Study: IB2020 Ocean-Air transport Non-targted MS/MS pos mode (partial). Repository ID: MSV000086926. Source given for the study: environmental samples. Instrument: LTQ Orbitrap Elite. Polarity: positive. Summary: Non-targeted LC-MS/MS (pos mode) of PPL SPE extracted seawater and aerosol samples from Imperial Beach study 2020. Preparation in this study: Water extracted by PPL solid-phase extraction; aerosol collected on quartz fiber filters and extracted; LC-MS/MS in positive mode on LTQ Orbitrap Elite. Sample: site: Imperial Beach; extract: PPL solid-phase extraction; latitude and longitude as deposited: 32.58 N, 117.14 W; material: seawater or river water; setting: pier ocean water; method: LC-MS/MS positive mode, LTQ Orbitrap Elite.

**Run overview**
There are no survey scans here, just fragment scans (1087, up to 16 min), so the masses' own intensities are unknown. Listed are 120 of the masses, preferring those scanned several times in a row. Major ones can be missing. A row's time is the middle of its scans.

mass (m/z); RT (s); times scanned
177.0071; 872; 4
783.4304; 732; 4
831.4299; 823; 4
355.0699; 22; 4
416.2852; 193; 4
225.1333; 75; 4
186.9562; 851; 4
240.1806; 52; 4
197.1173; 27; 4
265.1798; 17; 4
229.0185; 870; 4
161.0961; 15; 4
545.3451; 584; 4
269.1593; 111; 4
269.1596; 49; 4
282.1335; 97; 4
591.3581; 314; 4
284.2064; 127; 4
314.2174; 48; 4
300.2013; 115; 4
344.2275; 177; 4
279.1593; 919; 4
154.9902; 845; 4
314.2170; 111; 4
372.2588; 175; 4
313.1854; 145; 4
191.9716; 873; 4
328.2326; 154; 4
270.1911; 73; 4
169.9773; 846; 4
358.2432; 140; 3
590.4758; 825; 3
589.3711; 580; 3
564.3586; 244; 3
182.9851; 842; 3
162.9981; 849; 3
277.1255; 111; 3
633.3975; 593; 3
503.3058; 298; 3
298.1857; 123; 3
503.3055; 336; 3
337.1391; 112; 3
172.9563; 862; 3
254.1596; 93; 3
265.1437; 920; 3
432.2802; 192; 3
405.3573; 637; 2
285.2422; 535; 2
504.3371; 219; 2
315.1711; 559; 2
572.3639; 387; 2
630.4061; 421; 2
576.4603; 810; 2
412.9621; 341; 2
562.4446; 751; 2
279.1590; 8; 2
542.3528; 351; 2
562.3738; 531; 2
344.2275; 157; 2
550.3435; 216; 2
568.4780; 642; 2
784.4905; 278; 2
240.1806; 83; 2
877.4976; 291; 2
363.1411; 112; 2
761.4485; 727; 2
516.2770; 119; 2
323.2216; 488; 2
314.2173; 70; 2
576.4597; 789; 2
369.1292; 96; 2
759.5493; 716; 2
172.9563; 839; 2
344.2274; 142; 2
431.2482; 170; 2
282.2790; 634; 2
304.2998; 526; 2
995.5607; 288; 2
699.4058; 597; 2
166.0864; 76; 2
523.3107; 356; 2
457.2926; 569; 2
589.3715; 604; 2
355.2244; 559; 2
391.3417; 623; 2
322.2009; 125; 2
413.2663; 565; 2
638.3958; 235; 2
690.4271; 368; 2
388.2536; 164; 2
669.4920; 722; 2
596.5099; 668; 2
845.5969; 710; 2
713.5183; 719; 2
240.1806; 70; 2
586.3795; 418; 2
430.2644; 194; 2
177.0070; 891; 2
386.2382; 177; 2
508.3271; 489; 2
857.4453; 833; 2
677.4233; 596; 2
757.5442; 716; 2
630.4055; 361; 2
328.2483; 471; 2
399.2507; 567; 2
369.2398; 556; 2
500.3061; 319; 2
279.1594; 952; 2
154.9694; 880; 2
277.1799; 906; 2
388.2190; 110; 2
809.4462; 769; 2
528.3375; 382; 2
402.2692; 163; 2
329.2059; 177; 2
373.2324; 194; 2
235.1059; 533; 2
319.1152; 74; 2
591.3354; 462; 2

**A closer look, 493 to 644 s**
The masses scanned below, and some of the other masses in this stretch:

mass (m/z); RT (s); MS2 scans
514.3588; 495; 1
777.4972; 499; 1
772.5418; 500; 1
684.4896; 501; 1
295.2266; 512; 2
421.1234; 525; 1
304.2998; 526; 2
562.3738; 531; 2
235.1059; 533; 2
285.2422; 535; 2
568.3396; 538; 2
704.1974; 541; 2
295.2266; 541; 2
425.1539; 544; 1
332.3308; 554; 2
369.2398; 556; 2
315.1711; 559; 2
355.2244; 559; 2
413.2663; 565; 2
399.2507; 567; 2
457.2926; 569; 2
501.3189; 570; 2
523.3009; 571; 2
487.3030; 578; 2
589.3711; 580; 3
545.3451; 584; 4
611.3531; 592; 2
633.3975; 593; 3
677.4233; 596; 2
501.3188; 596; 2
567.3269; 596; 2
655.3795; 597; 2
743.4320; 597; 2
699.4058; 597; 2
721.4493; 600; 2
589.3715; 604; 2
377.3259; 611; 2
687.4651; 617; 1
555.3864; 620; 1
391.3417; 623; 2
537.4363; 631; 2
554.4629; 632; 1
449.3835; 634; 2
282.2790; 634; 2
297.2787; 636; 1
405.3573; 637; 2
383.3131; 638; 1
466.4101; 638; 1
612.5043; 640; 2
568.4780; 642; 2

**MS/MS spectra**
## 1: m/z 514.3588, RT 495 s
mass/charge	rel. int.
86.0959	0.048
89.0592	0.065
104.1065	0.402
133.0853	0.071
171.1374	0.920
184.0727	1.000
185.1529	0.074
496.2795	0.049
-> Small ions: 171.1374 C10H19O2+, 104.1065 C5H14NO+, 89.0592 C4H9O2+. Possible markers: 104.1065 (choline).

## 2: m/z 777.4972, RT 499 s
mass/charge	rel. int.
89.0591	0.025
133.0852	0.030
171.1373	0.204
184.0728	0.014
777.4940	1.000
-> Small ions: 171.1373 C10H19O2+, 89.0591 C4H9O2+.

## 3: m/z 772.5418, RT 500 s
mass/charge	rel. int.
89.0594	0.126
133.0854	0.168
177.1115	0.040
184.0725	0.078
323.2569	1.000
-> Ion formula probably C38H78NO14+. Another ion of the same compound would help confirm this. (p = 0.54).
Fragment ions:
89.0594 = C4H9O2+
323.2569 = C20H35O3+

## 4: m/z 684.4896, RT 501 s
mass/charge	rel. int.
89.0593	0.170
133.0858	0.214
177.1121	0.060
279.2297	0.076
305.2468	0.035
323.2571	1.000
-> Small ions: 89.0593 C4H9O2+. Possible markers: 89.0593 (polyethylene glycol unit).

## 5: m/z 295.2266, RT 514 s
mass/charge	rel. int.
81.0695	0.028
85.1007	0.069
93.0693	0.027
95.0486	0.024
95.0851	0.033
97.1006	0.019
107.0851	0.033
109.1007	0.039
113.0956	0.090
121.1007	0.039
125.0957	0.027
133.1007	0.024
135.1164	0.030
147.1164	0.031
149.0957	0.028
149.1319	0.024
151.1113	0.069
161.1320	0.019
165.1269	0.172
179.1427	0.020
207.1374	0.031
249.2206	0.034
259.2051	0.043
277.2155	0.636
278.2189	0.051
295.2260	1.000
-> A weak lead: FA 18:3;O, C18H30O3, [M+H]+. (p = 0.66).
Fragment ions:
81.0695 = C6H9+
85.1007 = C6H13+
93.0693 = C7H9+
95.0851 = C7H11+
107.0851 = C8H11+ loss of C10H20O3
109.1007 = C8H13+ loss of C10H18O3
113.0956 = C7H13O+ loss of C11H18O2
121.1007 = C9H13+ loss of C9H18O3
125.0957 = C8H13O+ loss of C10H18O2
135.1164 = C10H15+ loss of C8H16O3
147.1164 = C11H15+ loss of C7H16O3
149.0957 = C10H13O+ loss of C8H18O2
151.1113 = C10H15O+ loss of C8H16O2
165.1269 = C11H17O+ loss of C7H14O2
207.1374 = C13H19O2+ loss of C5H12O
249.2206 = C17H29O+ loss of CH2O2
259.2051 = C18H27O+ loss of 2 H2O
277.2155 = C18H29O2+ loss of H2O
295.2260 = C18H31O3+ precursor

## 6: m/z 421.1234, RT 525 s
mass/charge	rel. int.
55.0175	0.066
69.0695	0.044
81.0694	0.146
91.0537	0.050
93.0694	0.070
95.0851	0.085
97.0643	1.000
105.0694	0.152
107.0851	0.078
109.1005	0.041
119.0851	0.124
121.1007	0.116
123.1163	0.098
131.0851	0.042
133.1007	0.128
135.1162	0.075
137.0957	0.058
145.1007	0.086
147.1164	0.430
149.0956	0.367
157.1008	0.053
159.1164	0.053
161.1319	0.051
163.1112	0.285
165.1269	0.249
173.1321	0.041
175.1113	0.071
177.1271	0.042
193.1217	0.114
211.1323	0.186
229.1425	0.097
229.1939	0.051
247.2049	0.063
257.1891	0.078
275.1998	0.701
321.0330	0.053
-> Small ions: 165.1269 C11H17O+, 163.1112 C11H15O+, 161.1319 C12H17+, 159.1164 C12H15+, 157.1008 C12H13+, 149.0956 C10H13O+, 147.1164 C11H15+, 145.1007 C11H13+, 137.0957 C9H13O+, 135.1162 C10H15+, 123.1163 C9H15+, 121.1007 C9H13+, 119.0851 C9H11+, 107.0851 C8H11+, 105.0694 C8H9+, 97.0643 C6H9O+, 95.0851 C7H11+, 93.0694 C7H9+, 91.0537 C7H7+, 81.0694 C6H9+, 55.0175 C3H3O+.

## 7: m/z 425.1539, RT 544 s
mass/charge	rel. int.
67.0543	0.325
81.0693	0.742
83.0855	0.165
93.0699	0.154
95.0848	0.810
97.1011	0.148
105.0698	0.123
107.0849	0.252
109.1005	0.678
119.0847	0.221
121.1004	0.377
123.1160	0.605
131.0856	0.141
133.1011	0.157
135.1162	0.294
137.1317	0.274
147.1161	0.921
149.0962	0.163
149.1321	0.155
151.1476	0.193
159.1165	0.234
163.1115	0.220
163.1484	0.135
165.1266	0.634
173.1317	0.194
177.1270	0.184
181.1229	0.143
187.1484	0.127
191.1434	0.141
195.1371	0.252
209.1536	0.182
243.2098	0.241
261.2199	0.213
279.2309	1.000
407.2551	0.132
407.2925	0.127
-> Small ions: 173.1317 C13H17+, 165.1266 C11H17O+, 163.1115 C11H15O+, 159.1165 C12H15+, 151.1476 C11H19+, 149.1321 C11H17+, 147.1161 C11H15+, 137.1317 C10H17+, 135.1162 C10H15+, 123.1160 C9H15+, 121.1004 C9H13+, 119.0847 C9H11+, 109.1005 C8H13+, 107.0849 C8H11+, 105.0698 C8H9+, 97.1011 C7H13+, 95.0848 C7H11+, 93.0699 C7H9+, 83.0855 C6H11+, 81.0693 C6H9+, 67.0543 C5H7+.

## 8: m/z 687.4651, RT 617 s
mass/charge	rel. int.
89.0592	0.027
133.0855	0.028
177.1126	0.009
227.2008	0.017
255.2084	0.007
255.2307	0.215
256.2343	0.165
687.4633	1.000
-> Small ions: 89.0592 C4H9O2+.

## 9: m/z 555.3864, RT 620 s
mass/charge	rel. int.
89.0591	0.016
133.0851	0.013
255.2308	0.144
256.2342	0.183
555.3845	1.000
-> Ion formula C29H56NaO8+; adduct and structure open. Another ion of the same compound would help confirm this.

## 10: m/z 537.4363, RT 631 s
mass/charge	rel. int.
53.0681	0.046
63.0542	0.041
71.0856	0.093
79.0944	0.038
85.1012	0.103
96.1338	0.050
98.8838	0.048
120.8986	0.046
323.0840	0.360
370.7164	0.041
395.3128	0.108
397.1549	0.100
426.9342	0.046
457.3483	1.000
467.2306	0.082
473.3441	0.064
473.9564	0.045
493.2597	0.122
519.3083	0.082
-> Ion formula C29H61O8+; adduct and structure open. Another ion of the same compound would help confirm this.

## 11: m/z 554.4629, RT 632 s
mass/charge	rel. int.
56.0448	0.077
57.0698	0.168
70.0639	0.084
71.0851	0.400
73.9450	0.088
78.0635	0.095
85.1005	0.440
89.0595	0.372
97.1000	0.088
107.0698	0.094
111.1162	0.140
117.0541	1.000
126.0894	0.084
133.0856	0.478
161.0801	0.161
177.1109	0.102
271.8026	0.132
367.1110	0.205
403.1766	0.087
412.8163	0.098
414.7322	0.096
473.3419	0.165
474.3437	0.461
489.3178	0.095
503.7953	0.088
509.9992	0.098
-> C29H64NO8+; most likely C29H60O8 as [M+NH4]+. No structure assigned. (p = 0.92). Likely class: Organooxygen compounds.
Fragment ions:
57.0698 = C4H9+
71.0851 = C5H11+
85.1005 = C6H13+
97.1000 = C7H13+
107.0698 = C4H11O3+
111.1162 = C8H15+
117.0541 = C5H9O3+
161.0801 = C7H13O4+
Ranked candidates for C29H60O8 [M+NH4]+:
CCCCCCCCCCCCOCC(C)OCC(C)OCC(C)OCCOCCOCCOCCO (0.08)
CCCCCCCCCCCCCCCOCCOCCOCCOCCOCCOCCOCCO (0.07)
CCCCCCCCCCCCCOCC(C)OCC(C)OCCOCCOCCOCCOCCO (0.06)
CCCCCCCCCCCCCCOCC(C)OCCOCCOCCOCCOCCOCCO (0.04)
something else (0.75)

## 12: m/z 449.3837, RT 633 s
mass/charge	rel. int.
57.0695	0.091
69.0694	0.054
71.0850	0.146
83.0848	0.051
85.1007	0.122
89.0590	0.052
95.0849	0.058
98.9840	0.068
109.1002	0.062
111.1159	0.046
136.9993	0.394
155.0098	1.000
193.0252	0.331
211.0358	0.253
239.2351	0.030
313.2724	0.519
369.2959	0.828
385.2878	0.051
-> Ion formula probably C25H53O6+. This scan alone may not settle the call. Much of the strong signal is not assigned to this ion.

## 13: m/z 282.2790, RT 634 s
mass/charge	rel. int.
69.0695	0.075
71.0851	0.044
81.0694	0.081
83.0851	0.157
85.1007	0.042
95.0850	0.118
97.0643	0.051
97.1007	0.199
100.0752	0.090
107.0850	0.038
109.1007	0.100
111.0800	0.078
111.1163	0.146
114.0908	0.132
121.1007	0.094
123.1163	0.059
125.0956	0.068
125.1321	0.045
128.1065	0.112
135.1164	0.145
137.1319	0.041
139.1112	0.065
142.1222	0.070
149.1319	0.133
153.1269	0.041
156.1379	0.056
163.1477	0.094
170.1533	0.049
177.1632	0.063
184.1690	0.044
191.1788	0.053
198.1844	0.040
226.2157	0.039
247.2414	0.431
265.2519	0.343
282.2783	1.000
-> A weak lead: FA 18:1 amide, C18H35NO, [M+H]+. (p = 0.51).
Fragment ions:
69.0695 = C5H9+
71.0851 = C5H11+
81.0694 = C6H9+
83.0851 = C6H11+ loss of C12H25NO
85.1007 = C6H13+ loss of C12H23NO
95.0850 = C7H11+ loss of C11H25NO
97.0643 = C6H9O+ loss of C12H27N
97.1007 = C7H13+ loss of C11H23NO
100.0752 = C5H10NO+ loss of C13H26
107.0850 = C8H11+
109.1007 = C8H13+ loss of C10H23NO
111.0800 = C7H11O+ loss of C11H25N
111.1163 = C8H15+ loss of C10H21NO
114.0908 = C6H12NO+ loss of C12H24
121.1007 = C9H13+
123.1163 = C9H15+ loss of C9H21NO
125.0956 = C8H13O+ loss of C10H23N
125.1321 = C9H17+ loss of C9H19NO
128.1065 = C7H14NO+ loss of C11H22
135.1164 = C10H15+
137.1319 = C10H17+ loss of C8H19NO
139.1112 = C9H15O+ loss of C9H21N
142.1222 = C8H16NO+ loss of C10H20
149.1319 = C11H17+
153.1269 = C10H17O+ loss of C8H19N
156.1379 = C9H18NO+ loss of C9H18
170.1533 = C10H20NO+ loss of C8H16
184.1690 = C11H22NO+ loss of C7H14
198.1844 = C12H24NO+ loss of C6H12
226.2157 = C14H28NO+ loss of C4H8
247.2414 = C18H31+ loss of H2O + NH3
265.2519 = C18H33O+ loss of NH3
282.2783 = C18H36NO+ precursor

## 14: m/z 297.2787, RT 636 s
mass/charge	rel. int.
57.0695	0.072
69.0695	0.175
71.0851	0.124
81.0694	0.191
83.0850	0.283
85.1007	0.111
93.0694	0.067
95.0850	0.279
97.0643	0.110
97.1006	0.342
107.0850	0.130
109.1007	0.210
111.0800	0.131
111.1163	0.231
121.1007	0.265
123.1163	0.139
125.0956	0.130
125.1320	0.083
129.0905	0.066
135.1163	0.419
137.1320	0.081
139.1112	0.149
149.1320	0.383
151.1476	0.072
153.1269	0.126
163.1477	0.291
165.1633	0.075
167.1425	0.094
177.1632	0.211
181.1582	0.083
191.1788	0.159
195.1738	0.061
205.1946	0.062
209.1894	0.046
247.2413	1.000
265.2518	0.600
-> C19H37O2+; most likely C19H36O2 as [M+H]+. No structure assigned. (p = 0.84). Likely class: Fatty Acyls.
Fragment ions:
57.0695 = C4H9+
69.0695 = C5H9+
71.0851 = C5H11+
81.0694 = C6H9+
83.0850 = C6H11+
85.1007 = C6H13+
93.0694 = C7H9+
95.0850 = C7H11+
97.0643 = C6H9O+
97.1006 = C7H13+
107.0850 = C8H11+
109.1007 = C8H13+ loss of C11H24O2
111.0800 = C7H11O+ loss of C12H26O
111.1163 = C8H15+ loss of C11H22O2
121.1007 = C9H13+
123.1163 = C9H15+ loss of C10H22O2
125.0956 = C8H13O+ loss of C11H24O
125.1320 = C9H17+ loss of C10H20O2
129.0905 = C7H13O2+ loss of C12H24
135.1163 = C10H15+
137.1320 = C10H17+ loss of C9H20O2
139.1112 = C9H15O+ loss of C10H22O
149.1320 = C11H17+
151.1476 = C11H19+ loss of C8H18O2
153.1269 = C10H17O+ loss of C9H20O
163.1477 = C12H19+
165.1633 = C12H21+ loss of C7H16O2
167.1425 = C11H19O+ loss of C8H18O
181.1582 = C12H21O+ loss of C7H16O
195.1738 = C13H23O+ loss of C6H14O
209.1894 = C14H25O+ loss of C5H12O
247.2413 = C18H31+
265.2518 = C18H33O+ loss of CH4O

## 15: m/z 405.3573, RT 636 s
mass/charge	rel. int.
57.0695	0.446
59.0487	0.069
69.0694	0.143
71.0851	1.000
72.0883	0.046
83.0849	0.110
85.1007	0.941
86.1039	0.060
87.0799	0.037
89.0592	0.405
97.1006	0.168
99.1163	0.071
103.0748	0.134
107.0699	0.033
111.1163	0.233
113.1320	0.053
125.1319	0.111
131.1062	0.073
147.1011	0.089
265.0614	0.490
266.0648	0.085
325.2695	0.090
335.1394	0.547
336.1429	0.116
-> Ion formula probably C23H49O5+. (p = 0.56).
Fragment ions:
57.0695 = C4H9+
59.0487 = C3H7O+
69.0694 = C5H9+
71.0851 = C5H11+
83.0849 = C6H11+
85.1007 = C6H13+
97.1006 = C7H13+
99.1163 = C7H15+
103.0748 = C5H11O2+
111.1163 = C8H15+
113.1320 = C8H17+
125.1319 = C9H17+
131.1062 = C7H15O2+
147.1011 = C7H15O3+
Ranked candidates for C23H48O5 [M+H]+:
CCCCCCCCCCCCCOCC(C)OCC(C)OCCOCCO (0.43)
something else (0.57)

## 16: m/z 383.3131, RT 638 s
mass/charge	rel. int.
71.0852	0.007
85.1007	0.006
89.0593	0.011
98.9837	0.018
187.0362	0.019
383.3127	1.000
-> Ion formula C21H44NaO4+; adduct and structure open. Another ion of the same compound would help confirm this.

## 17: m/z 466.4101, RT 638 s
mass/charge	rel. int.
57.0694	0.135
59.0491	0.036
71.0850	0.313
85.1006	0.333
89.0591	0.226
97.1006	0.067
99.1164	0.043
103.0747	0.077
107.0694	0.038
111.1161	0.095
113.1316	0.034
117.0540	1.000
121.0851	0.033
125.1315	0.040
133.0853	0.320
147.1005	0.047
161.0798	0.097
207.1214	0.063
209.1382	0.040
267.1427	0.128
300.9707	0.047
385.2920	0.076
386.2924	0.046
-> Ion formula probably C25H56NO6+. (p = 0.62).
Fragment ions:
57.0694 = C4H9+
71.0850 = C5H11+
85.1006 = C6H13+
97.1006 = C7H13+
99.1164 = C7H15+
103.0747 = C5H11O2+
111.1161 = C8H15+
117.0540 = C5H9O3+
147.1005 = C7H15O3+
161.0798 = C7H13O4+
207.1214 = C9H19O5+
209.1382 = C9H21O5+

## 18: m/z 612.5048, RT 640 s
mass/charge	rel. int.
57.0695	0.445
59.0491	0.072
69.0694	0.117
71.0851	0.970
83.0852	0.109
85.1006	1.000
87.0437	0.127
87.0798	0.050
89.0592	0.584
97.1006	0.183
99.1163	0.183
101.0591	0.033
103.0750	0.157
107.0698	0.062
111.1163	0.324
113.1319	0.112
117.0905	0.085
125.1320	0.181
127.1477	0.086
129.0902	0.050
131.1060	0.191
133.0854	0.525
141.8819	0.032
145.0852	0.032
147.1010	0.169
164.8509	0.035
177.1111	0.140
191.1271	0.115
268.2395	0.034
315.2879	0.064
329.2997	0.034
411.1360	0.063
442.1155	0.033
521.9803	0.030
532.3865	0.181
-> C32H70NO9+; most likely C32H66O9 as [M+NH4]+. No structure assigned. (p = 0.97). Likely class: Organooxygen compounds.
Fragment ions:
57.0695 = C4H9+
59.0491 = C3H7O+
69.0694 = C5H9+
71.0851 = C5H11+
83.0852 = C6H11+
85.1006 = C6H13+
87.0437 = C4H7O2+
87.0798 = C5H11O+
97.1006 = C7H13+
99.1163 = C7H15+
103.0750 = C5H11O2+
107.0698 = C4H11O3+
111.1163 = C8H15+
113.1319 = C8H17+
117.0905 = C6H13O2+
125.1320 = C9H17+
127.1477 = C9H19+
129.0902 = C7H13O2+
131.1060 = C7H15O2+
147.1010 = C7H15O3+
191.1271 = C9H19O4+
315.2879 = C19H39O3+
Ranked candidates for C32H66O9 [M+NH4]+:
CCCCCCCCCCCCCOCC(C)OCC(C)OCC(C)OCCOCCOCCOCCOCCO (0.16)
CCCCCCCCCCCCCOCCOCCOCCOCCOCCOCCOCCOCCOC(C)C (0.10)
CCCCCCCCCCCCCCCCOCCOCCOCCOCCOCCOCCOCCOCCO (0.06)
something else (0.68)

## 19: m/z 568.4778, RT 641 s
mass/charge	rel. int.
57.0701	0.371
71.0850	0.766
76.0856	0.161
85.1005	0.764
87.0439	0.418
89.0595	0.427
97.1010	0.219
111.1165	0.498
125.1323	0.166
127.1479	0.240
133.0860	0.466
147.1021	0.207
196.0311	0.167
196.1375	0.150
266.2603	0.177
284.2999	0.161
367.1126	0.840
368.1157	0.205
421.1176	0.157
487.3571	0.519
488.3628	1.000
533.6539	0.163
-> C30H66NO8+; most likely C30H62O8 as [M+NH4]+. No structure assigned. (p = 0.74).
Fragment ions:
57.0701 = C4H9+
71.0850 = C5H11+
85.1005 = C6H13+
87.0439 = C4H7O2+
97.1010 = C7H13+
111.1165 = C8H15+
125.1323 = C9H17+
127.1479 = C9H19+
Ranked candidates for C30H62O8 [M+NH4]+:
CCCCCCCCCCCCCCCCOCCOCCOCCOCCOCCOCCOCCO (0.40)
something else (0.60)

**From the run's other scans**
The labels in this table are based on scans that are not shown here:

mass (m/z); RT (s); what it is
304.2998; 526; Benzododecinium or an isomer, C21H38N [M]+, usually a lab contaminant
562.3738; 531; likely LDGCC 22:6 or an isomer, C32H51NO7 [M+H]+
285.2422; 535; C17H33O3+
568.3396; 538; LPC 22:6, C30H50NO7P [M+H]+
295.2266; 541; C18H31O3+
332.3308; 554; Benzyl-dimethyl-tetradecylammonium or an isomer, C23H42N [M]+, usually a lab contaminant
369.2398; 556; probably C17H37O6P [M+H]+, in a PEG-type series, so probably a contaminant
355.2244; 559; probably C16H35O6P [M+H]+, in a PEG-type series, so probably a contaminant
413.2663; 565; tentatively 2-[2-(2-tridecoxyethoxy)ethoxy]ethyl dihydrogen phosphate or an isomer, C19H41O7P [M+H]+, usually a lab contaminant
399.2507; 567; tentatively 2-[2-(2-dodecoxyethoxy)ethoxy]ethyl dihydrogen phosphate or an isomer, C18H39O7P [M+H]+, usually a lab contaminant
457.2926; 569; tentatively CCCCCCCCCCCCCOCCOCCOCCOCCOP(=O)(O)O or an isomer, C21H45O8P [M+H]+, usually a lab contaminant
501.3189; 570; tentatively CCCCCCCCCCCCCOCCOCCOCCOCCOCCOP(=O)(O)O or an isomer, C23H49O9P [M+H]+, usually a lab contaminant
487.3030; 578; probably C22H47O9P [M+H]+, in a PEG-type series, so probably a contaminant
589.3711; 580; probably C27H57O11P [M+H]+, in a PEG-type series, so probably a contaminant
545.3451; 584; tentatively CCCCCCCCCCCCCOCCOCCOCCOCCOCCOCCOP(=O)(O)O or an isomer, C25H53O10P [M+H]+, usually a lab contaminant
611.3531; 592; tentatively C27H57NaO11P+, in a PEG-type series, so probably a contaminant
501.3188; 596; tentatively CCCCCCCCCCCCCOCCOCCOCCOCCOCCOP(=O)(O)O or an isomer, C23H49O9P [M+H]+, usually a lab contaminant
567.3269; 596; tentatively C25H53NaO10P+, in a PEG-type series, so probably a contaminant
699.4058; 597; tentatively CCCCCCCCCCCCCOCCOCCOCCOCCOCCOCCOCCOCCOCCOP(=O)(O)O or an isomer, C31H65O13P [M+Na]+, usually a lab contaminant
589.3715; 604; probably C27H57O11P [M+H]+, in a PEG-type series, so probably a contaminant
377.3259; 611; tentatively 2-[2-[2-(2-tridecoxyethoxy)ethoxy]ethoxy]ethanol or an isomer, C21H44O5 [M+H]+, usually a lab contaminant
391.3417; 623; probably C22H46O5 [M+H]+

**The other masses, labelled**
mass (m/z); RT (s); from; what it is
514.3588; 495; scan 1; unknown
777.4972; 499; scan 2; unknown
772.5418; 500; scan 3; tentatively C38H78NO14+
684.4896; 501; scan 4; unknown
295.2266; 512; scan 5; tentatively FA 18:3;O, C18H30O3 [M+H]+
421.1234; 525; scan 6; unknown
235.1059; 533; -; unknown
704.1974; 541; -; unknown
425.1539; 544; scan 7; unknown
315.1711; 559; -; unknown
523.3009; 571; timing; probably [M+Na]+ of the molecule that gives 501.3189 (tentatively CCCCCCCCCCCCCOCCOCCOCCOCCOCCOP(=O)(O)O or an isomer), usually a lab contaminant
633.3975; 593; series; probably an ethoxylated polymer, one of a series with steps of C2H4O
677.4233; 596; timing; probably [M+H]+ of the molecule that gives 699.4058 (C31H65O13P), usually a lab contaminant
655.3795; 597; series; probably an ethoxylated polymer, one of a series with steps of C2H4O
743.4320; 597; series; probably an ethoxylated polymer, one of a series with steps of C2H4O
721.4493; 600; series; probably an ethoxylated polymer, one of a series with steps of C2H4O
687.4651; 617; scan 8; unknown
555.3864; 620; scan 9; probably C29H56NaO8+
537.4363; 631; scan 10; probably C29H61O8+
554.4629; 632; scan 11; probably C29H60O8 [M+NH4]+
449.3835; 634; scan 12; tentatively C25H53O6+ (the spectrum may be mixed)
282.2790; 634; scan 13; tentatively FA 18:1 amide, C18H35NO [M+H]+, usually a lab contaminant
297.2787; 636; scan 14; probably C19H36O2 [M+H]+
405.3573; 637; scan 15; tentatively C23H49O5+
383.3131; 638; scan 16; probably C21H44NaO4+
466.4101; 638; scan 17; tentatively C25H56NO6+
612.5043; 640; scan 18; probably C32H66O9 [M+NH4]+
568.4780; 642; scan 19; probably C30H62O8 [M+NH4]+

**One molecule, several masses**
- At 570 s, 2 masses probably come from one molecule, tentatively CCCCCCCCCCCCCOCCOCCOCCOCCOCCOP(=O)(O)O or an isomer (C23H49O9P), usually a lab contaminant: 501.3189 [M+H]+ and 523.3009 [M+Na]+.
- At 597 s, 2 masses probably come from one molecule, tentatively CCCCCCCCCCCCCOCCOCCOCCOCCOCCOCCOCCOCCOCCOP(=O)(O)O or an isomer (C31H65O13P), usually a lab contaminant: 699.4058 [M+Na]+ and 677.4233 [M+H]+.